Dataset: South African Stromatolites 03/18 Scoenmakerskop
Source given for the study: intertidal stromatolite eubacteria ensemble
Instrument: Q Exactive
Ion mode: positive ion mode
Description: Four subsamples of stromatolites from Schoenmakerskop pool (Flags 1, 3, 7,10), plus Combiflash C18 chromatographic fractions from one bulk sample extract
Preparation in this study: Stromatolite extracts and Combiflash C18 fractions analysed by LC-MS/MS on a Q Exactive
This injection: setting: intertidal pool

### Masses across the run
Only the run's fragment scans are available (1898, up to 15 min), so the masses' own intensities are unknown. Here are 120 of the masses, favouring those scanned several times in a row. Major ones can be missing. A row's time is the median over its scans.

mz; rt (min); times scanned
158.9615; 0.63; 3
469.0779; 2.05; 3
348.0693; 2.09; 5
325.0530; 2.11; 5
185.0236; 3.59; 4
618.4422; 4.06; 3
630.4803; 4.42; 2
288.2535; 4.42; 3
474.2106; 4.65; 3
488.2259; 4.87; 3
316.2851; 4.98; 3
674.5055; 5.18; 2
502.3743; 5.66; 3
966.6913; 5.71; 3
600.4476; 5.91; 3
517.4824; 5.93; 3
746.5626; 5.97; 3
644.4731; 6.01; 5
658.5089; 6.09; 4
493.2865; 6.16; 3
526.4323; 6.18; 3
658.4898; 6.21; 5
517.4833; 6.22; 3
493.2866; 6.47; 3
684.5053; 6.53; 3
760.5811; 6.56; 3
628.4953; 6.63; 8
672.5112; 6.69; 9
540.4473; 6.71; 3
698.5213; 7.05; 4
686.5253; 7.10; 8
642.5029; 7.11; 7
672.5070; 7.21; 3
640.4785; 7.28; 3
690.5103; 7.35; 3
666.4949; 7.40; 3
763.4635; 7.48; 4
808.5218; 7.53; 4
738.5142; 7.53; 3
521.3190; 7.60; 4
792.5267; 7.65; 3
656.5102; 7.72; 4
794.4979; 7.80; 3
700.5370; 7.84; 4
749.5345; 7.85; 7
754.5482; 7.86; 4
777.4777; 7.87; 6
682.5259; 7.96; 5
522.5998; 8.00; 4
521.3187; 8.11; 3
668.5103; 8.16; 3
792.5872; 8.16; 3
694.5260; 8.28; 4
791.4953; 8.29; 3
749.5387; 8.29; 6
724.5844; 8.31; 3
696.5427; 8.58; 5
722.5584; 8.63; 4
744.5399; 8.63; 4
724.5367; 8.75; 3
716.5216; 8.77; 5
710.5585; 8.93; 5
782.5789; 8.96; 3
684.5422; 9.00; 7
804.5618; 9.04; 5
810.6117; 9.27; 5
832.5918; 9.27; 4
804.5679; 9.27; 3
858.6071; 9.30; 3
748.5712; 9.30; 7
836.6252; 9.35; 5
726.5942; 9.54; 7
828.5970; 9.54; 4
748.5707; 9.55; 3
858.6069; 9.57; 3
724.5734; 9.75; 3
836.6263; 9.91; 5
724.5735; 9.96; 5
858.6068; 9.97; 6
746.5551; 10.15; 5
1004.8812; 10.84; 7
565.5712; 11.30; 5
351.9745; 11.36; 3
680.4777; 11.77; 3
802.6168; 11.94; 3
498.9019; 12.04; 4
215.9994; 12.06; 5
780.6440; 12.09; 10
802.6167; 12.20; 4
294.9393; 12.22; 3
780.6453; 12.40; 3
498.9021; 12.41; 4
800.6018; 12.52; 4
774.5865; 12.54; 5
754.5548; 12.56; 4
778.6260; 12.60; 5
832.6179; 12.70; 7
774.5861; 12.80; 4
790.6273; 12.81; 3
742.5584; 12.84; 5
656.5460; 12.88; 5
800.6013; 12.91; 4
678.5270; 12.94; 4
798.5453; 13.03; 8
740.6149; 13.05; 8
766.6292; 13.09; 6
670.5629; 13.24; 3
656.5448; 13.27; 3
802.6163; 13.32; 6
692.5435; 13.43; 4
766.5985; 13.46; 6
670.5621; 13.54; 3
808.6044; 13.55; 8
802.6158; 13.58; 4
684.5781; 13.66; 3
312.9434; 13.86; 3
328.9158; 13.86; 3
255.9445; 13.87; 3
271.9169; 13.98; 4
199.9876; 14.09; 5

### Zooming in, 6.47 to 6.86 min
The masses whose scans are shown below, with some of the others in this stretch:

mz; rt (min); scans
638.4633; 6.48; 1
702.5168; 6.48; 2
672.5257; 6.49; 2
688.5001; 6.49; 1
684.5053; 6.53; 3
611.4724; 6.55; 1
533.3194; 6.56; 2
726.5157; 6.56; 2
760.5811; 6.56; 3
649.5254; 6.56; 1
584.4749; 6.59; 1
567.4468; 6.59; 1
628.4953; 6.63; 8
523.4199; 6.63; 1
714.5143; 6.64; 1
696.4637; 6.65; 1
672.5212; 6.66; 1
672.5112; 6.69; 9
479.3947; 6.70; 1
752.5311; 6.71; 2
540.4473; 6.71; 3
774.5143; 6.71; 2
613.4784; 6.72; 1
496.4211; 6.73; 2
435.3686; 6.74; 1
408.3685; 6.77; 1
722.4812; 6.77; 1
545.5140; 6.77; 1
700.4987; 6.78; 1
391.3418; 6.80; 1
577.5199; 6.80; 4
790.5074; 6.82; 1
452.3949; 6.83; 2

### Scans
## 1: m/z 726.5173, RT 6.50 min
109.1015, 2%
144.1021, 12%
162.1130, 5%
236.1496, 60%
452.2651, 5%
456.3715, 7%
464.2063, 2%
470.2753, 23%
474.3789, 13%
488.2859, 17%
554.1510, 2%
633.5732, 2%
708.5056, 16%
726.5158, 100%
Tentative composition C40H72NO10+.
Fragment ions:
- 726.5158 = precursor
- 708.5056 = C40H70NO9+
- 488.2859 = C24H42NO9+
- 474.3789 = C26H52NO6+
- 470.2753 = C24H40NO8+
- 452.2651 = C24H38NO7+
- 236.1496 = C10H22NO5+
- 162.1130 = C7H16NO3+
- 144.1021 = C7H14NO2+

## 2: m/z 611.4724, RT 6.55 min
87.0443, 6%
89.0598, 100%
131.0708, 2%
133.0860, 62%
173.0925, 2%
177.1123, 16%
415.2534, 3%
Likely formula C32H66O10 ([M+H]+, ion C32H67O10+).
Fragment ions:
- 177.1123 = C8H17O4+
- 133.0860 = C6H13O3+
- 89.0598 = C4H9O2+
- 87.0443 = C4H7O2+
Candidates for C32H66O10 [M+H]+, with the chance of each:
- CCCCCCCCCCCCCCOCCOCCOCCOCCOCCOCCOCCOCCOCCO, p=28%
- something else, p=72%

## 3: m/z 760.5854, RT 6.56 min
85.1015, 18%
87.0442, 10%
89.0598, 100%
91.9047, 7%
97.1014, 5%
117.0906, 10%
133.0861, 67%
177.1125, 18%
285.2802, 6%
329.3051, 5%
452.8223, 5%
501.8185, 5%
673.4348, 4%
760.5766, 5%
Fragments with one fitting formula: 133.0861 C6H13O3+, 97.1014 C7H13+, 89.0598 C4H9O2+, 87.0442 C4H7O2+, 85.1015 C6H13+.

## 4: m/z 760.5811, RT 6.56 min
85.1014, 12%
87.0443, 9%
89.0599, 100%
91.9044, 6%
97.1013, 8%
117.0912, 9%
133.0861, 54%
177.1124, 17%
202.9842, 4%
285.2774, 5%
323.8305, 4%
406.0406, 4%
Likely formula C38H78O13 ([M+NH4]+, ion C38H82NO13+).
Fragment ions:
- 177.1124 = C8H17O4+
- 133.0861 = C6H13O3+
- 117.0912 = C6H13O2+
- 97.1013 = C7H13+
- 89.0599 = C4H9O2+
- 87.0443 = C4H7O2+
- 85.1014 = C6H13+

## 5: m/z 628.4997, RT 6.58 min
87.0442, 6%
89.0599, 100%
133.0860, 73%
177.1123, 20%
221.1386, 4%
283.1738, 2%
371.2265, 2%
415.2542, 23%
Tentatively CCCCCCCCCCCCCCOCCOCCOCCOCCOCCOCCOCCOCCOCCO or a related isomer (C32H66O10, [M+NH4]+). Class: Organooxygen compounds.
Fragment ions:
- 415.2542 = C18H39O10+
- 221.1386 = C10H21O5+
- 177.1123 = C8H17O4+
- 133.0860 = C6H13O3+
- 89.0599 = C4H9O2+
- 87.0442 = C4H7O2+

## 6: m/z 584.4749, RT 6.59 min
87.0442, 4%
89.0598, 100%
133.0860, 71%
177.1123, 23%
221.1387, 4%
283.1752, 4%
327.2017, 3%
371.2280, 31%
Tentatively CCCCCCCCCCCCCCOCCOCCOCCOCCOCCOCCOCCOCCO or a related isomer (C30H62O9, [M+NH4]+).
Fragment ions:
- 371.2280 = C16H35O9+
- 177.1123 = C8H17O4+
- 133.0860 = C6H13O3+
- 89.0598 = C4H9O2+
- 87.0442 = C4H7O2+

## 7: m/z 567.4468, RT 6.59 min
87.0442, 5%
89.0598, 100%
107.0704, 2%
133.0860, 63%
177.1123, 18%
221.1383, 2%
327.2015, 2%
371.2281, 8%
Elutes with scan 6, and together they fit one molecule, C30H62O9, as [M+NH4]+ there and [M+H]+ here. That would make the ion C30H63O9+.
Fragment ions:
- 371.2281 = C16H35O9+
- 177.1123 = C8H17O4+
- 133.0860 = C6H13O3+
- 89.0598 = C4H9O2+
- 87.0442 = C4H7O2+

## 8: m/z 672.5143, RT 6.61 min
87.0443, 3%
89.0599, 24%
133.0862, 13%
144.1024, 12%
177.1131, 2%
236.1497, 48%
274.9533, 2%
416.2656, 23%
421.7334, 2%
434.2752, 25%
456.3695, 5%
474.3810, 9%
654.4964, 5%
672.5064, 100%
Fragments with one fitting formula: 144.1024 C7H14NO2+, 133.0862 C6H13O3+, 89.0599 C4H9O2+, 87.0443 C4H7O2+.

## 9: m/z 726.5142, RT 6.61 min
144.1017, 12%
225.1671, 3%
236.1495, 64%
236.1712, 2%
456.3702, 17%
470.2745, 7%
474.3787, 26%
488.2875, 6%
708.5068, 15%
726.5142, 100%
Tentative composition C40H72NO10+.
Fragment ions:
- 726.5142 = precursor
- 708.5068 = C40H70NO9+
- 488.2875 = C24H42NO9+
- 474.3787 = C26H52NO6+
- 470.2745 = C24H40NO8+
- 456.3702 = C26H50NO5+
- 236.1495 = C10H22NO5+
- 144.1017 = C7H14NO2+

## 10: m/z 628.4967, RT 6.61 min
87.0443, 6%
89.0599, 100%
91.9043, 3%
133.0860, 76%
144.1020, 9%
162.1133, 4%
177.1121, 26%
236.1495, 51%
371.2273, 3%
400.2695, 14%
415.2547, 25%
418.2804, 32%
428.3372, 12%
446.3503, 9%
Tentative composition C39H66NO5+.
Fragment ions:
- 428.3372 = C24H46NO5+
- 236.1495 = C10H22NO5+
- 144.1020 = C7H14NO2+
- 87.0443 = C4H7O2+

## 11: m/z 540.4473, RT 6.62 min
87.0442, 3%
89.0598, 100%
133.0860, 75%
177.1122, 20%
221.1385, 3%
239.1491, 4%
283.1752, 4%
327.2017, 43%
Tentatively CCCCCCCCCCCCCCOCCOCCOCCOCCOCCOCCOCCO or a related isomer (C28H58O8, [M+NH4]+). Class: Organooxygen compounds.
Fragment ions:
- 327.2017 = C14H31O8+
- 239.1491 = C10H23O6+

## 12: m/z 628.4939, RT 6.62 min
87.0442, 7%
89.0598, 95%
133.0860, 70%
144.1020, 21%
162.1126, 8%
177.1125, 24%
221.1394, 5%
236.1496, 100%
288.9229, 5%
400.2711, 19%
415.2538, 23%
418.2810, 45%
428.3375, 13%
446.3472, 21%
Tentative composition C39H66NO5+.
Fragment ions:
- 428.3375 = C24H46NO5+
- 236.1496 = C10H22NO5+
- 162.1126 = C7H16NO3+
- 144.1020 = C7H14NO2+
- 87.0442 = C4H7O2+

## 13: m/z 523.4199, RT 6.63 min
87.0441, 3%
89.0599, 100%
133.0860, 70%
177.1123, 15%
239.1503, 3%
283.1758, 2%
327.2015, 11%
Elutes with scan 11, and together they fit one molecule, C28H58O8, as [M+NH4]+ there and [M+H]+ here. The ion is then C28H59O8+.
Fragment ions:
- 327.2015 = C14H31O8+
Candidates for C28H58O8 [M+H]+, with the chance of each:
- CCCCCCCCCCCCCCOCCOCCOCCOCCOCCOCCOCCO, p=40%
- CCCCCCCCCCCCC(C)OCCOCCOCCOCCOCCOCCOCCO (in silico), p=4%
- something else, p=56%

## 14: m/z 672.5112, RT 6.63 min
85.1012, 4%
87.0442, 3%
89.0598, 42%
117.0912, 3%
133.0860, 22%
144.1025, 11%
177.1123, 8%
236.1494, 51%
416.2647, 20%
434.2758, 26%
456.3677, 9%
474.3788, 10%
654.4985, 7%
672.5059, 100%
Fragments with one fitting formula: 144.1025 C7H14NO2+, 133.0860 C6H13O3+, 117.0912 C6H13O2+, 89.0598 C4H9O2+, 87.0442 C4H7O2+, 85.1012 C6H13+.

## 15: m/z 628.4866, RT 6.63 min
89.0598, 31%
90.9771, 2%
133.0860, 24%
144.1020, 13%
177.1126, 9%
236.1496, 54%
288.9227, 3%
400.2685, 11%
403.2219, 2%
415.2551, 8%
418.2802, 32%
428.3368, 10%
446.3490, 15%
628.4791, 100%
Fragments with one fitting formula: 144.1020 C7H14NO2+, 133.0860 C6H13O3+, 89.0598 C4H9O2+.

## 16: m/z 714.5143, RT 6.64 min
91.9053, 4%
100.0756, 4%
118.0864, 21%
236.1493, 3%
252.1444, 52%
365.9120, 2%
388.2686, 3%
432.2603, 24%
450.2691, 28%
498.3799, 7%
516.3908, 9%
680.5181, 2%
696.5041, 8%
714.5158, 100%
Ranked ion formulas (unconfirmed): C39H72NO10+ 0.88. Top candidate: [M+H]+ of C39H71NO10. Assuming C39H72NO10+: fragments: 696.5041 C39H70NO9+, 516.3908 C28H54NO7+, 498.3799 C28H52NO6+, 450.2691 C21H40NO9+, 432.2603 C21H38NO8+, 388.2686 C20H38NO6+, 252.1444 C10H22NO6+, 236.1493 C10H22NO5+, 118.0864 C5H12NO2+, 100.0756 C5H10NO+. Precursor loses H2O to 696.5041.

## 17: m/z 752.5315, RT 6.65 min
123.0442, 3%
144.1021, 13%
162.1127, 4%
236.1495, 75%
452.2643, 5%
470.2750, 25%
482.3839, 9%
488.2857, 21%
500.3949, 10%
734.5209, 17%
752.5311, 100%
Best formula C42H73NO10 as [M+H]+; not identified further.
Fragment ions:
- 752.5311 = precursor
- 734.5209 = C42H72NO9+
- 500.3949 = C28H54NO6+
- 488.2857 = C24H42NO9+
- 482.3839 = C28H52NO5+
- 470.2750 = C24H40NO8+
- 452.2643 = C24H38NO7+
- 236.1495 = C10H22NO5+
- 162.1127 = C7H16NO3+
- 144.1021 = C7H14NO2+

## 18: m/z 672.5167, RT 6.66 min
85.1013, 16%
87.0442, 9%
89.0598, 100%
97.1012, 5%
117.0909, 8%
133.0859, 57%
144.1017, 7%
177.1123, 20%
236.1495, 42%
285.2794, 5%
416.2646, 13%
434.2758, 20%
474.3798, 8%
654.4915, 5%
Fragments with one fitting formula: 133.0859 C6H13O3+, 97.1012 C7H13+, 89.0598 C4H9O2+, 87.0442 C4H7O2+, 85.1013 C6H13+.

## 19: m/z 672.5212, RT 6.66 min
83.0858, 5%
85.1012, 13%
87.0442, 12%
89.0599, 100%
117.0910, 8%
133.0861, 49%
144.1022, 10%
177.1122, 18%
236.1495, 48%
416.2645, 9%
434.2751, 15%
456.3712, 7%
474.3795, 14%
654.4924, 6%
Fragments with one fitting formula: 144.1022 C7H14NO2+, 133.0861 C6H13O3+, 117.0910 C6H13O2+, 89.0599 C4H9O2+, 87.0442 C4H7O2+, 85.1012 C6H13+.

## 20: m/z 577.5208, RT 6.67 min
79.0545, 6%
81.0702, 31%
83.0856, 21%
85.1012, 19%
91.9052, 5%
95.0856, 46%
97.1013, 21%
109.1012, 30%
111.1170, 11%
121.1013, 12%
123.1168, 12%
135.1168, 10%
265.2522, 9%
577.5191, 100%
Composition C37H69O4+; not identified further. Class: Glycerolipids.
Fragment ions:
- 577.5191 = precursor
- 265.2522 = C18H33O+
- 135.1168 = C10H15+
- 123.1168 = C9H15+
- 121.1013 = C9H13+
- 111.1170 = C8H15+
- 109.1012 = C8H13+
- 97.1013 = C7H13+
- 95.0856 = C7H11+
- 85.1012 = C6H13+
- 83.0856 = C6H11+
- 81.0702 = C6H9+
- 79.0545 = C6H7+

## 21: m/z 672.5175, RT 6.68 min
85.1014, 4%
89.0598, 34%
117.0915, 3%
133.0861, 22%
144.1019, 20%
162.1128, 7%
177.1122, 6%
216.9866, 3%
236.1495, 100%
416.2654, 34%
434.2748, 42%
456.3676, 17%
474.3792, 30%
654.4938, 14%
Fragments with one fitting formula: 162.1128 C7H16NO3+, 144.1019 C7H14NO2+, 133.0861 C6H13O3+, 89.0598 C4H9O2+.

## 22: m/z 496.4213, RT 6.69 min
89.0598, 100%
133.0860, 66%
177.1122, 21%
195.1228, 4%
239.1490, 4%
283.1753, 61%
Likely formula C26H54O7 ([M+NH4]+, ion C26H58NO7+).
Fragment ions:
- 283.1753 = C12H27O7+
- 239.1490 = C10H23O6+
- 195.1228 = C8H19O5+

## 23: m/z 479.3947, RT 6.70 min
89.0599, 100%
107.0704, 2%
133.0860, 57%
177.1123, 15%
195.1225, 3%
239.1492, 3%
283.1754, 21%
Comes out with scan 22, and together they fit one molecule, C26H54O7, as [M+NH4]+ there and [M+H]+ here. The ion is then C26H55O7+.
Fragment ions:
- 283.1754 = C12H27O7+
Candidates for C26H54O7 [M+H]+, with the chance of each:
- 3,6,9,12,15,18-Hexaoxadotriacontan-1-ol, CCCCCCCCCCCCCCOCCOCCOCCOCCOCCOCCO, p=29%
- CCCCCCCCCCCCC(C)OCCOCCOCCOCCOCCOCCO (in silico), p=5%
- something else, p=66%

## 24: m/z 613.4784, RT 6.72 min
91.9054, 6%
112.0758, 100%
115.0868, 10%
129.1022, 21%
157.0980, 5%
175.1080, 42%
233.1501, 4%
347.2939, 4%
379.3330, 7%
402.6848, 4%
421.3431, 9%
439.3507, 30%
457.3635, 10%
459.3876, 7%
Ranked ion formulas (unconfirmed): C34H65N2O7+ 0.49. Fragments with one fitting formula: 129.1022 C6H13N2O+, 115.0868 C5H11N2O+, 112.0758 C6H10NO+.

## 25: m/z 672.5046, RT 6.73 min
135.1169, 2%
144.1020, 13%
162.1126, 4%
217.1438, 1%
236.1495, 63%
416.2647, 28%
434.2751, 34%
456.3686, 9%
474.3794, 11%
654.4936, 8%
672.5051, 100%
Level 4: C37H69NO9 | [M+H]+.
Fragment ions:
- 672.5051 = precursor
- 654.4936 = C37H68NO8+
- 474.3794 = C26H52NO6+
- 456.3686 = C26H50NO5+
- 434.2751 = C21H40NO8+
- 416.2647 = C21H38NO7+
- 236.1495 = C10H22NO5+
- 162.1126 = C7H16NO3+
- 144.1020 = C7H14NO2+

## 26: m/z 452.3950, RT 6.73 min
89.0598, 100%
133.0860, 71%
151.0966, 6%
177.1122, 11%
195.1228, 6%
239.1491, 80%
Likely CCCCCCCCCCCCCCOCCOCCOCCOCCOCCO or a close isomer (C24H50O6, [M+NH4]+). Class: Organooxygen compounds.
Fragment ions:
- 239.1491 = C10H23O6+
- 195.1228 = C8H19O5+
- 151.0966 = C6H15O4+

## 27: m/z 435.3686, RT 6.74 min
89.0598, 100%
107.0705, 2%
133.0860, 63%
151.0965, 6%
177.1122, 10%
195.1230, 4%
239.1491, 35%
Tentatively CCCCCCCCCCCCCCOCCOCCOCCOCCOCCO or a related isomer (C24H50O6, [M+H]+). Class: Organooxygen compounds.
Fragment ions:
- 239.1491 = C10H23O6+
- 195.1230 = C8H19O5+
- 151.0965 = C6H15O4+

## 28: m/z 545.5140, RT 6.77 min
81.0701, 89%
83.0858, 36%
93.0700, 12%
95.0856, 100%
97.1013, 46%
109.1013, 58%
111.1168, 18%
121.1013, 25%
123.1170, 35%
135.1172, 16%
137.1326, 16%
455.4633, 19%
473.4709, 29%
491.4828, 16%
Likely formula C33H68O5 ([M+H]+, ion C33H69O5+).
Fragment ions:
- 491.4828 = C33H63O2+
- 473.4709 = C33H61O+
- 455.4633 = C33H59+
- 137.1326 = C10H17+
- 135.1172 = C10H15+
- 123.1170 = C9H15+
- 121.1013 = C9H13+
- 111.1168 = C8H15+
- 109.1013 = C8H13+
- 97.1013 = C7H13+
- 95.0856 = C7H11+
- 93.0700 = C7H9+
- 83.0858 = C6H11+
- 81.0701 = C6H9+

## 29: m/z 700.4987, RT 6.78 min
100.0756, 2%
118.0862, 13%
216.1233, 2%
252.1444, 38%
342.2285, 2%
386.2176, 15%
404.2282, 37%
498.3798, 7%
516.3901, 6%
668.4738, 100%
Ranked ion formulas (unconfirmed): C38H70NO10+ 0.78. Assuming C38H70NO10+: assigned ions: 668.4738 C37H66NO9+, 516.3901 C28H54NO7+, 498.3798 C28H52NO6+, 404.2282 C19H34NO8+, 386.2176 C19H32NO7+, 252.1444 C10H22NO6+, 118.0862 C5H12NO2+. Precursor loses CH4O to 668.4738.

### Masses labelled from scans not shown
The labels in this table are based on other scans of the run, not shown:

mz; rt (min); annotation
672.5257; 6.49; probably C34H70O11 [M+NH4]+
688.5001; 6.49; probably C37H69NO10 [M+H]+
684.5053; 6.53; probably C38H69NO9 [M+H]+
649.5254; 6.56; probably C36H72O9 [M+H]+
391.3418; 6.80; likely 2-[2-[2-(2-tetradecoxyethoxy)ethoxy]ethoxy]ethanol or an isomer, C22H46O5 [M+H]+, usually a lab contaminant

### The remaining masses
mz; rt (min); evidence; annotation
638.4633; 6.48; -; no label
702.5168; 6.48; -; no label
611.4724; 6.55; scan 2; probably C32H66O10 [M+H]+, in a PEG-type series, so probably a contaminant
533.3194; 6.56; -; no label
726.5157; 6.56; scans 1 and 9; tentatively C40H72NO10+
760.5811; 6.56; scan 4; probably C38H78O13 [M+NH4]+
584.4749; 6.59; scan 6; tentatively CCCCCCCCCCCCCCOCCOCCOCCOCCOCCOCCOCCOCCO or an isomer, C30H62O9 [M+NH4]+, usually a lab contaminant
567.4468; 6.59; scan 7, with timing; probably [M+H]+ of the molecule that gives 584.4749 (tentatively CCCCCCCCCCCCCCOCCOCCOCCOCCOCCOCCOCCOCCO or an isomer), usually a lab contaminant
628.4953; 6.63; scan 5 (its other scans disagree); tentatively CCCCCCCCCCCCCCOCCOCCOCCOCCOCCOCCOCCOCCOCCO or an isomer, C32H66O10 [M+NH4]+, usually a lab contaminant
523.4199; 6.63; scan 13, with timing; probably [M+H]+ of the molecule that gives 540.4473 (tentatively CCCCCCCCCCCCCCOCCOCCOCCOCCOCCOCCOCCO or an isomer), usually a lab contaminant
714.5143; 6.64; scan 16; no label
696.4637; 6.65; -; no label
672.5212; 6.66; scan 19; no label
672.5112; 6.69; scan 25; probably C37H69NO9 [M+H]+
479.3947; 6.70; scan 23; probably C26H54O7 [M+H]+, in a PEG-type series, so probably a contaminant
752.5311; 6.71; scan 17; probably C42H73NO10 [M+H]+
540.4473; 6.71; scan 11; tentatively CCCCCCCCCCCCCCOCCOCCOCCOCCOCCOCCOCCO or an isomer, C28H58O8 [M+NH4]+, usually a lab contaminant
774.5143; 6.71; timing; probably [M+Na]+ of the molecule that gives 752.5311 (C42H73NO10)
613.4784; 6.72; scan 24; no label
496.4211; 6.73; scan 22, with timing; probably [M+NH4]+ of the molecule that gives 479.3947 (C26H54O7), in a PEG-type series, so probably a contaminant
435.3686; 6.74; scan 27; tentatively CCCCCCCCCCCCCCOCCOCCOCCOCCOCCO or an isomer, C24H50O6 [M+H]+, usually a lab contaminant
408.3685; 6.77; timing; probably [M+NH4]+ of the molecule that gives 391.3418 (C22H46O5), usually a lab contaminant
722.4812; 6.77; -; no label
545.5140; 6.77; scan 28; probably C33H68O5 [M+H]+
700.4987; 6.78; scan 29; no label
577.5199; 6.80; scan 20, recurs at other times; C37H69O4+ (perhaps background, or a peak's tail)
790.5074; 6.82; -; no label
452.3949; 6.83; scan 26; likely CCCCCCCCCCCCCCOCCOCCOCCOCCOCCO or an isomer, C24H50O6 [M+NH4]+, usually a lab contaminant

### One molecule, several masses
- At 6.59 min, 2 masses probably come from one molecule, tentatively CCCCCCCCCCCCCCOCCOCCOCCOCCOCCOCCOCCOCCO or an isomer (C30H62O9), usually a lab contaminant: 584.4749 [M+NH4]+ and 567.4468 [M+H]+.
- At 6.70 min, 2 masses probably come from one molecule, C26H54O7, in a PEG-type series, so probably a contaminant: 479.3947 [M+H]+ and 496.4211 [M+NH4]+.
- At 6.71 min, 2 masses probably come from one molecule, C42H73NO10: 752.5311 [M+H]+ and 774.5143 [M+Na]+.
- At 6.71 min, 2 masses probably come from one molecule, tentatively CCCCCCCCCCCCCCOCCOCCOCCOCCOCCOCCOCCO or an isomer (C28H58O8), usually a lab contaminant: 540.4473 [M+NH4]+ and 523.4199 [M+H]+.
- At 6.80 min, 2 masses probably come from one molecule, likely 2-[2-[2-(2-tetradecoxyethoxy)ethoxy]ethoxy]ethanol or an isomer (C22H46O5), usually a lab contaminant: 391.3418 [M+H]+ and 408.3685 [M+NH4]+.